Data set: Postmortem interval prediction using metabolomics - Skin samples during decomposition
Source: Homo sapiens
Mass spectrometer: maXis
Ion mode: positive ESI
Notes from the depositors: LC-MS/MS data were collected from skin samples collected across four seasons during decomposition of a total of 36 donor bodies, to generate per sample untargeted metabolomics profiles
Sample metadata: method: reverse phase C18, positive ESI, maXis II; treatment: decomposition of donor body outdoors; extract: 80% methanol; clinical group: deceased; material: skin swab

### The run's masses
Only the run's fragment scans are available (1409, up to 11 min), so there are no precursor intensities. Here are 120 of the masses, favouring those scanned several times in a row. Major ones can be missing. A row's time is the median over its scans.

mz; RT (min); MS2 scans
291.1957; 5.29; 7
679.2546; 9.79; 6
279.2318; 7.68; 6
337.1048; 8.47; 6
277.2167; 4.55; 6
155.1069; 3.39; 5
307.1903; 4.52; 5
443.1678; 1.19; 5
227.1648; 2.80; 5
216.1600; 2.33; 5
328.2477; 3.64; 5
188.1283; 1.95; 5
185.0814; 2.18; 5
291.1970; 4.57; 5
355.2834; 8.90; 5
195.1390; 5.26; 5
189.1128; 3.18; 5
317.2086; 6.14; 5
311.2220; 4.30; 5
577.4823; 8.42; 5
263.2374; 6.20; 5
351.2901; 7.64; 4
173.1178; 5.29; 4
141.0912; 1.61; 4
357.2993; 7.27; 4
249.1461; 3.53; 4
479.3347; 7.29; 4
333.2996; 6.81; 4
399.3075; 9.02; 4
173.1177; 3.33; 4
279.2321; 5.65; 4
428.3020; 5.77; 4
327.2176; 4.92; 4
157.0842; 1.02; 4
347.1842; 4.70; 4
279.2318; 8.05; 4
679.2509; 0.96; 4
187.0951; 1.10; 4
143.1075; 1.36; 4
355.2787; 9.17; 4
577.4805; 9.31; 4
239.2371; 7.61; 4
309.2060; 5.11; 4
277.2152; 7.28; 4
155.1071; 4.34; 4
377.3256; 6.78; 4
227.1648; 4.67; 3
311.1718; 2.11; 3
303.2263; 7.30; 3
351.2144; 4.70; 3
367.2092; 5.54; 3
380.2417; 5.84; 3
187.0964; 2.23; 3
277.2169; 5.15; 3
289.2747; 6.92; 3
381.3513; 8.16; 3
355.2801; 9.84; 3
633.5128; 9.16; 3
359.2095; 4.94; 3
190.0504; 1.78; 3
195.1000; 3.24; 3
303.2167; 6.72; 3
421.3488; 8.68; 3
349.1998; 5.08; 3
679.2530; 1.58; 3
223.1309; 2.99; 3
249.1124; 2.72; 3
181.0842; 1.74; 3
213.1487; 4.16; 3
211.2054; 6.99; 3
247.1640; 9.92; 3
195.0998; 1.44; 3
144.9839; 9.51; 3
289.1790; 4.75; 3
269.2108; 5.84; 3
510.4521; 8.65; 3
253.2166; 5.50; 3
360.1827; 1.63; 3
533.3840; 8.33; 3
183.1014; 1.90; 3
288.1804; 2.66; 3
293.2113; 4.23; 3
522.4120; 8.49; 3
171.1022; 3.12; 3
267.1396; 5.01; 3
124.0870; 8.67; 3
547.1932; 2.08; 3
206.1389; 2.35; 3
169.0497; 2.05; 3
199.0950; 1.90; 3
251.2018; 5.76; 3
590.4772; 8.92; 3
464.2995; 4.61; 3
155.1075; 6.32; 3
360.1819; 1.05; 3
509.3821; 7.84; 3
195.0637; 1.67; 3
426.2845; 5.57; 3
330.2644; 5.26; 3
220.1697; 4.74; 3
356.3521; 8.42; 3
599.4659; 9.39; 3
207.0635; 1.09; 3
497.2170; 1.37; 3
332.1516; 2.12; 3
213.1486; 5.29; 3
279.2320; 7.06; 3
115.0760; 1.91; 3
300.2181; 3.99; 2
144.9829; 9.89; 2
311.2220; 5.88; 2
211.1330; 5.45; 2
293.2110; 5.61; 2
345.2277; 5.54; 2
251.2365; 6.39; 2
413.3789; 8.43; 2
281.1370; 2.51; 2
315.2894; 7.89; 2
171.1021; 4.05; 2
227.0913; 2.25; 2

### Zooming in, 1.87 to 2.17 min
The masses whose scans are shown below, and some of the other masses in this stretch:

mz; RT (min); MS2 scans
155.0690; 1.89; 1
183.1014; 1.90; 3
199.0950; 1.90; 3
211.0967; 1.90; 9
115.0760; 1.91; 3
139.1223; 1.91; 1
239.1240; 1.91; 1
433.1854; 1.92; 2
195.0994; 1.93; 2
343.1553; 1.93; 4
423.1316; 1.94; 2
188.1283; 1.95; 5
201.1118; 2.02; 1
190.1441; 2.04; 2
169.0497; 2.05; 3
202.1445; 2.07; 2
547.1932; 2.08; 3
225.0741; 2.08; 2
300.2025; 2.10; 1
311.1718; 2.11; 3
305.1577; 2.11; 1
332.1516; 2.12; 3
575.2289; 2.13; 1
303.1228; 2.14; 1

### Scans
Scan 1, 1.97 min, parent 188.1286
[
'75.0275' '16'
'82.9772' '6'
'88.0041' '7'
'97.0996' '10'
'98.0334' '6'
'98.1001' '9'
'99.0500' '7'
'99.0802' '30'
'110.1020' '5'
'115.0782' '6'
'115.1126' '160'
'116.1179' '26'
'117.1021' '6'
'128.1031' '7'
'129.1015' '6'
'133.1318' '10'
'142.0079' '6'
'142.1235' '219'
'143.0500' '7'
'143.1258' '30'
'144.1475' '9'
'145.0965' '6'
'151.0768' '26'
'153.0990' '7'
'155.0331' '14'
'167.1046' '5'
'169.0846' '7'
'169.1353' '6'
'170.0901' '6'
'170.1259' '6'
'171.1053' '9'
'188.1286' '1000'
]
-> C9H18NO3+; most likely C9H17NO3 as [M+H]+. No structure assigned. A better scan would help confirm this. (p = 0.87).
Annotated peaks: 97.0996 = C7H13+ | 99.0802 = C6H11O+ | 115.1126 = C7H15O+ | 142.1235 = C8H16NO+ | 188.1286 = precursor

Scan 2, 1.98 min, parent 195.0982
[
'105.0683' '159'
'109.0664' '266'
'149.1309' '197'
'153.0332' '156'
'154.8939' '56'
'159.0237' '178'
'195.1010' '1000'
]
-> Tentative composition C9H16NaO3+. A better scan would help confirm this.

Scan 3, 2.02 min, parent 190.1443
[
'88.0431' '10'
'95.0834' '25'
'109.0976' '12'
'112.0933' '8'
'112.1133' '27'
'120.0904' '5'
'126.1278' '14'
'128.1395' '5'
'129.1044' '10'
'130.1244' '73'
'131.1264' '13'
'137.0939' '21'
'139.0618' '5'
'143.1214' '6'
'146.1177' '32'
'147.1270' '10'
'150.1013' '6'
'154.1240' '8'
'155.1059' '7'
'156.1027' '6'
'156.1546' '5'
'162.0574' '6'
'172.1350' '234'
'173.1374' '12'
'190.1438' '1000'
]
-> C9H20NO3+; most likely C9H19NO3 as [M+H]+. No structure assigned. (p = 0.89). Class: Carboxylic acids and derivatives. A better scan would help confirm this.
Annotated peaks: 112.1133 = C7H14N+ | 126.1278 = C8H16N+ | 130.1244 = C7H16NO+ | 146.1177 = C7H16NO2+ | 172.1350 = C9H18NO2+ | 190.1438 = precursor

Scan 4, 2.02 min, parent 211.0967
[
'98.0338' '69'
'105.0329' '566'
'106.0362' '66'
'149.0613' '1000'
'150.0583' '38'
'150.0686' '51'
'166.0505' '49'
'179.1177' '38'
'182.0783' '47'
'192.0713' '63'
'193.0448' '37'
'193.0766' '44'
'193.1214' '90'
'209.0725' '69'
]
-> [M+H]+ of C11H14O4, probably 2-(2-Hydroxyethoxy)ethyl benzoate, O=C(OCCOCCO)c1ccccc1. (p = 0.77). Class: Benzene and substituted derivatives. A better scan would help confirm this.
Structure candidates for C11H14O4 [M+H]+, most likely first: 0.77 2-(2-Hydroxyethoxy)ethyl benzoate, O=C(OCCOCCO)c1ccccc1 | 0.23 not listed
Annotated peaks: 105.0329 = C7H5O+ benzoyl | 149.0613 = C9H9O2+ (piece *CCOC(=O)c1ccccc1)

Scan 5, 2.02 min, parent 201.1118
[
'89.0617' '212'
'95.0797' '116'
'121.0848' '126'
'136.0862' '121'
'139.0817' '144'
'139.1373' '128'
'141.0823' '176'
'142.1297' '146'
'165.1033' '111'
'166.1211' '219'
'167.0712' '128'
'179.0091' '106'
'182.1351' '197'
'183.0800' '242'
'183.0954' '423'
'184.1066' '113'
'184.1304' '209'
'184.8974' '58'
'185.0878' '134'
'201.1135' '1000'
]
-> Tentative composition C10H17O4+. A better scan would help confirm this. Some main peaks are unassigned, so the spectrum may be mixed.

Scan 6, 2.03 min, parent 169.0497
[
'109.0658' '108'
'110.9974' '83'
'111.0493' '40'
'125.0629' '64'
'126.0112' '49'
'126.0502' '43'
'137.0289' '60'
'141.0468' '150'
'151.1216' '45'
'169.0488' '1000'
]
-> Ion formula C8H9O4+; adduct and structure open. A better scan would help confirm this.

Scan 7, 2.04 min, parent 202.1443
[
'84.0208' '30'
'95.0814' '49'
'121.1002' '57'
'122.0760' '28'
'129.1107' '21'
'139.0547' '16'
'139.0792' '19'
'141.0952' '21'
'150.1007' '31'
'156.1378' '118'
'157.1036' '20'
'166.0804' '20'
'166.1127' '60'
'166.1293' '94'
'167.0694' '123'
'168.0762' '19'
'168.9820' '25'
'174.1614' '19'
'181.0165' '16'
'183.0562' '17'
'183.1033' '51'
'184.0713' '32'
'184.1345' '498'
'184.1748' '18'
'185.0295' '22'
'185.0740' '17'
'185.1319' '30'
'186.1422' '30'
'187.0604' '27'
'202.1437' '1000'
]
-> C10H20NO3+; most likely C10H19NO3 as [M+H]+. No structure assigned. (p = 0.72).
Annotated peaks: 121.1002 = C9H13+ | 156.1378 = C9H18NO+ | 184.1345 = C10H18NO2+ | 202.1437 = precursor

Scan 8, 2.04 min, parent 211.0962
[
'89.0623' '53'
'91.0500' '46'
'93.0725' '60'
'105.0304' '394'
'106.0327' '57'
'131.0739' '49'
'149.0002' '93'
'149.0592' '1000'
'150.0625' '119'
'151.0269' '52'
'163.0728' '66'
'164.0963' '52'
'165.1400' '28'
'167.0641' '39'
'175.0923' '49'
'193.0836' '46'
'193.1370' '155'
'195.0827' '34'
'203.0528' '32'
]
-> Ion formula C11H15O4+; adduct and structure open. A better scan would help confirm this. (p = 0.91).
Structure candidates for C11H14O4 [M+H]+, most likely first: 0.36 2-(2-Hydroxyethoxy)ethyl benzoate, O=C(OCCOCCO)c1ccccc1 | 0.64 not listed
Annotated peaks: 149.0592 = C9H9O2+

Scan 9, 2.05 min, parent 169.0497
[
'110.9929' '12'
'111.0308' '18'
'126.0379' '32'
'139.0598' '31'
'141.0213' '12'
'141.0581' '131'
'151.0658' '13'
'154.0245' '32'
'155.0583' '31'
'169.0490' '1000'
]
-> Ion formula C8H9O4+; adduct and structure open. A better scan would help confirm this.

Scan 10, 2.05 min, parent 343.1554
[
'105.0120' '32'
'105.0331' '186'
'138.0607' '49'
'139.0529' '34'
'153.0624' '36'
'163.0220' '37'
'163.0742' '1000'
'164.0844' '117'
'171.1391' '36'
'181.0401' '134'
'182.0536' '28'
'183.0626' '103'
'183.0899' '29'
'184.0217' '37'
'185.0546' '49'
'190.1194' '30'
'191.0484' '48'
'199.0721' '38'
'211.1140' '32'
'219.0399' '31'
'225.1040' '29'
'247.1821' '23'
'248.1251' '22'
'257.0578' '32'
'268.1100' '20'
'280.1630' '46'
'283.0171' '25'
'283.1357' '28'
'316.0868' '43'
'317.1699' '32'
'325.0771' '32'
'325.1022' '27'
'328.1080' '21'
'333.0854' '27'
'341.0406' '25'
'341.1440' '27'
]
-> Tentatively Di(propylene glycol) dibenzoate, CC(COCC(C)OC(=O)c1ccccc1)OC(=O)c1ccccc1 (C20H22O5, [M+H]+). (p = 0.54). Class: Benzene and substituted derivatives.
Structure candidates for C20H22O5 [M+H]+, most likely first: 0.54 Di(propylene glycol) dibenzoate, CC(COCC(C)OC(=O)c1ccccc1)OC(=O)c1ccccc1 | 0.08 2-(2-benzoyloxypropoxy)propyl benzoate, CC(COC(=O)c1ccccc1)OCC(C)OC(=O)c1ccccc1 | 0.06 3-(3-benzoyloxypropoxy)propyl benzoate, O=C(OCCCOCCCOC(=O)c1ccccc1)c1ccccc1 | 0.32 not listed
Annotated peaks: 105.0331 = C7H5O+ | 163.0742 = C10H11O2+

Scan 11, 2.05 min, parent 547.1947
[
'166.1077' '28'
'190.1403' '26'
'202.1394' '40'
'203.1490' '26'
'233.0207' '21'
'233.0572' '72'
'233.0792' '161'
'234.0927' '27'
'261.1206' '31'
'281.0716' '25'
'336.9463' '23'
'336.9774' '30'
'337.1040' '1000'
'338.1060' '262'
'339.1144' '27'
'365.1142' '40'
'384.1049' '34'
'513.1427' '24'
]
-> Formula candidates: C23H35N2O11S+, score 0.14.

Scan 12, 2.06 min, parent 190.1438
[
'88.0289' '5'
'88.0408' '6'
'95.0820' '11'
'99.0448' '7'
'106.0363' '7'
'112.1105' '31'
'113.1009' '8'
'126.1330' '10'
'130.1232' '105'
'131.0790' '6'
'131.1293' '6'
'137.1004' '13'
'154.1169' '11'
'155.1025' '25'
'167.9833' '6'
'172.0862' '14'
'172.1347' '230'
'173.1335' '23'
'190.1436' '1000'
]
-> C9H20NO3+; most likely C9H19NO3 as [M+H]+. No structure assigned. A better scan would help confirm this. (p = 0.88).
Structure candidates for C9H19NO3 [M+H]+, most likely first: 0.11 CCCCCC(O)C(N)CC(=O)O (in silico) | 0.89 not listed
Annotated peaks: 112.1105 = C7H14N+ | 130.1232 = C7H16NO+ | 172.1347 = C9H18NO2+ | 190.1436 = precursor

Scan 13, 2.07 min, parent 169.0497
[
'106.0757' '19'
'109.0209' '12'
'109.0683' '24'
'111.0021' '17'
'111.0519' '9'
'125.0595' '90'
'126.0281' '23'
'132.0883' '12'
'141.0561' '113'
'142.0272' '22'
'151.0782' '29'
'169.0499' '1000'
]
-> C8H9O4+; most likely C8H8O4 as [M+H]+. No structure assigned. (p = 0.76).
Structure candidates for C8H8O4 [M+H]+, most likely first: 0.16 3-methoxy-5-methylcyclohex-5-ene-1,2,4-trione, COC1C(=O)C(=O)C=C(C)C1=O | 0.04 (3-hydroxy-4-methoxyphenyl) formate, COc1ccc(OC=O)cc1O | 0.80 not listed
Annotated peaks: 125.0595 = C7H9O2+ | 141.0561 = C7H9O3+ | 169.0499 = precursor

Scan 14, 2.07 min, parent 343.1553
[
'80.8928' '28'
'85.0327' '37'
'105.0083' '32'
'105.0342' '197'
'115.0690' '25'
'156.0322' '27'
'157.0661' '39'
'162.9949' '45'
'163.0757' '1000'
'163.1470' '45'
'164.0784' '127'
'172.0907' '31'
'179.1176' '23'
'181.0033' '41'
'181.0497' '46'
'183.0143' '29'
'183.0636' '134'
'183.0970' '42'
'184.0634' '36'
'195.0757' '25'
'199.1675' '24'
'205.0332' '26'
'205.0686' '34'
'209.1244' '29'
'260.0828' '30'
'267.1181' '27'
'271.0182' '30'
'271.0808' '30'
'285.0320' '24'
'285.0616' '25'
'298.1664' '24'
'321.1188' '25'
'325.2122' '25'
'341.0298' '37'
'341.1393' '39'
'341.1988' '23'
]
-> Tentatively Di(propylene glycol) dibenzoate, CC(COCC(C)OC(=O)c1ccccc1)OC(=O)c1ccccc1 (C20H22O5, [M+H]+). (p = 0.56).
Structure candidates for C20H22O5 [M+H]+, most likely first: 0.56 Di(propylene glycol) dibenzoate, CC(COCC(C)OC(=O)c1ccccc1)OC(=O)c1ccccc1 | 0.07 2-(2-benzoyloxypropoxy)propyl benzoate, CC(COC(=O)c1ccccc1)OCC(C)OC(=O)c1ccccc1 | 0.06 3-(3-benzoyloxypropoxy)propyl benzoate, O=C(OCCCOCCCOC(=O)c1ccccc1)c1ccccc1 | 0.31 not listed
Annotated peaks: 105.0342 = C7H5O+ | 163.0757 = C10H11O2+ | 163.1470 = C12H19+ | 181.0497 = C9H9O4+ | 183.0636 = C9H11O4+

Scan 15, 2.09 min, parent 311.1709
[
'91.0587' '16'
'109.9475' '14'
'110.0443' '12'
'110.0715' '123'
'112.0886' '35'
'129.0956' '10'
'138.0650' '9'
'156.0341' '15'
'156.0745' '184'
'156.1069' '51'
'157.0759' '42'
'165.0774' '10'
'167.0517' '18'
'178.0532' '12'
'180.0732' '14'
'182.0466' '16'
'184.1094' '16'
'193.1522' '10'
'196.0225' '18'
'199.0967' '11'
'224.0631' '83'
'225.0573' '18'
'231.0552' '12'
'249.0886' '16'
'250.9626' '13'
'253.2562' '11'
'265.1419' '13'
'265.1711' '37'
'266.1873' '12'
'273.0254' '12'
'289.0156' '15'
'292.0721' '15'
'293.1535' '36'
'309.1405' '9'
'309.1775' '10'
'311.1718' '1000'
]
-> Tentative composition C14H23N4O4+.

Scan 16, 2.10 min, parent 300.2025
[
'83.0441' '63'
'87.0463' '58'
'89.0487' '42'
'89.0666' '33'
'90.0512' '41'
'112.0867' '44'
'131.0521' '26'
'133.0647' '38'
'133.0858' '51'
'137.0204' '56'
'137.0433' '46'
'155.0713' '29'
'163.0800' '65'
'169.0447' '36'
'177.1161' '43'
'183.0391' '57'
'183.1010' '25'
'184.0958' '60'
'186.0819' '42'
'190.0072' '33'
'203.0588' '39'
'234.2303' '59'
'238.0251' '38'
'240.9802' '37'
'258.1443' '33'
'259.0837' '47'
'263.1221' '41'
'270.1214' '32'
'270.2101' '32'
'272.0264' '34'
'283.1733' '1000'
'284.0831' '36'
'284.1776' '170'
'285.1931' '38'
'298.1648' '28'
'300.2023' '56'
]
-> [M+NH4]+ of C12H26O7, probably Hexaethylene glycol, OCCOCCOCCOCCOCCOCCO. (p = 0.85). Class: Organooxygen compounds. A better scan would help confirm this.
Structure candidates for C12H26O7 [M+NH4]+, most likely first: 0.85 Hexaethylene glycol, OCCOCCOCCOCCOCCOCCO | 0.15 not listed
Annotated peaks: 133.0858 = C6H13O3+ (piece *CCOCCOCCO) | 137.0433 = C4H9O5+ | 184.0958 = C9H14NO3+ | 283.1733 = C12H27O7+ | 300.2023 = precursor

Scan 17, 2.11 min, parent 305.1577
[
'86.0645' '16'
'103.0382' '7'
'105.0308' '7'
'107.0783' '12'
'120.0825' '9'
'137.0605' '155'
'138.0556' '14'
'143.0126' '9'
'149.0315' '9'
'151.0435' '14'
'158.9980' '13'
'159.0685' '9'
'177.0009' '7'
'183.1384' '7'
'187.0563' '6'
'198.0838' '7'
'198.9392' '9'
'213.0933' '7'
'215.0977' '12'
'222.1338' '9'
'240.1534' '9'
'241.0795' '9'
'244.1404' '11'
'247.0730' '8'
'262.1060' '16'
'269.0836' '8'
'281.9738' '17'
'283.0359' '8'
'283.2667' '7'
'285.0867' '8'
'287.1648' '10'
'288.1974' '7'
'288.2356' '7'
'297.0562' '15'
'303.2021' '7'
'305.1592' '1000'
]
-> Comes out with scan 16, and together they fit one molecule, C12H26O7, as [M+NH4]+ there and [M+Na]+ here. Tentatively Hexaethylene glycol, OCCOCCOCCOCCOCCOCCO (C12H26O7, [M+Na]+). This ion alone may not settle the call. (p = 0.52).
Annotated peaks: 103.0382 = C4H7O3+ | 137.0605 = C8H9O2+ | 183.1384 = C11H19O2+ | 305.1592 = precursor

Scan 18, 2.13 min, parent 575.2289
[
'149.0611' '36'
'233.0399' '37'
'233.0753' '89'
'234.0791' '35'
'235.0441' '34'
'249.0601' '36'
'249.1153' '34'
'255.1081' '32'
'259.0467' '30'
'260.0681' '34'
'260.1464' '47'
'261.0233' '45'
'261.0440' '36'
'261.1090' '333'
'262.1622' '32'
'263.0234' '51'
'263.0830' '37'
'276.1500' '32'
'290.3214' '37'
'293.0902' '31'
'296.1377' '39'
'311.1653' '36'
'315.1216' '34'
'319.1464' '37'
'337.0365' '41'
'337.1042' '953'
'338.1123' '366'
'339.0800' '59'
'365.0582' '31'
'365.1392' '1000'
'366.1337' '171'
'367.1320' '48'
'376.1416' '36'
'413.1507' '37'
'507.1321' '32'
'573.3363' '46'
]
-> Tentative composition C31H36NaO9+. A better scan would help confirm this. (p = 0.64).
Annotated peaks: 261.1090 = C13H18NaO4+ | 367.1320 = C23H20NaO3+

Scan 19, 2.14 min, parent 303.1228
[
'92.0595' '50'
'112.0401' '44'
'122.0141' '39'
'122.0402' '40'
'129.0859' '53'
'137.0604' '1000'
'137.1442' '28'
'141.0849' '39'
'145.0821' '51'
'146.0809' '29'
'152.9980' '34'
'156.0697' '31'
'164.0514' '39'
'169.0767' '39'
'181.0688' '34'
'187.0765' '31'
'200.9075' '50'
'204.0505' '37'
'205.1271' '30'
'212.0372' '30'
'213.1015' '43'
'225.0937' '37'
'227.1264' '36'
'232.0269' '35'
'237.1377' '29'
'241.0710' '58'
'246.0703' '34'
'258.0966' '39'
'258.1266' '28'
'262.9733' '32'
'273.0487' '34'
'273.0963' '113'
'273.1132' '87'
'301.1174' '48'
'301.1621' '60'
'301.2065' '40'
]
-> C17H19O5+; most likely C17H18O5 as [M+H]+. No structure assigned. A better scan would help confirm this. (p = 0.78).
Annotated peaks: 137.0604 = C8H9O2+ | 273.1132 = C16H17O4+

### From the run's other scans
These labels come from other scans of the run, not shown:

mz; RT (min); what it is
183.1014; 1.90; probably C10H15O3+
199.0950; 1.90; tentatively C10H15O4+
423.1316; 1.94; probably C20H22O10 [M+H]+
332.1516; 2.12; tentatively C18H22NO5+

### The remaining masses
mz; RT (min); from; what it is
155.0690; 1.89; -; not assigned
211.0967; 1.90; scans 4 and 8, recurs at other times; likely 2-(2-Hydroxyethoxy)ethyl benzoate, C11H14O4 [M+H]+, usually a lab contaminant (perhaps background, or a peak's tail)
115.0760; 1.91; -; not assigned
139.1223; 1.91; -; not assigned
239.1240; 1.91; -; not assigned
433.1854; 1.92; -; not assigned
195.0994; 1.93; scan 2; tentatively C9H16NaO3+
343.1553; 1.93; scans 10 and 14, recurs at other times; tentatively Di(propylene glycol) dibenzoate, C20H22O5 [M+H]+, usually a lab contaminant (perhaps background, or a peak's tail)
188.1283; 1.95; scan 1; probably C9H17NO3 [M+H]+
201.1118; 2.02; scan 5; tentatively C10H17O4+ (the spectrum may be mixed)
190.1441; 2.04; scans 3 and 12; probably C9H19NO3 [M+H]+
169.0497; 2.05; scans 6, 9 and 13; probably C8H8O4 [M+H]+
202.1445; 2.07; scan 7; probably C10H19NO3 [M+H]+
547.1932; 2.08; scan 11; not assigned
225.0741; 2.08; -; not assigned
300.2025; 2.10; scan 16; likely Hexaethylene glycol, C12H26O7 [M+NH4]+, usually a lab contaminant
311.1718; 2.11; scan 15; tentatively C14H23N4O4+
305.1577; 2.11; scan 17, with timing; probably [M+Na]+ of the molecule that gives 300.2025 (likely Hexaethylene glycol), usually a lab contaminant
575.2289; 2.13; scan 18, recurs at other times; tentatively C31H36NaO9+ (perhaps background, or a peak's tail)
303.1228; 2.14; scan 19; probably C17H18O5 [M+H]+

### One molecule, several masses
- At 2.10 min, 2 masses probably come from one molecule, likely Hexaethylene glycol (C12H26O7), usually a lab contaminant: 300.2025 [M+NH4]+ and 305.1577 [M+Na]+.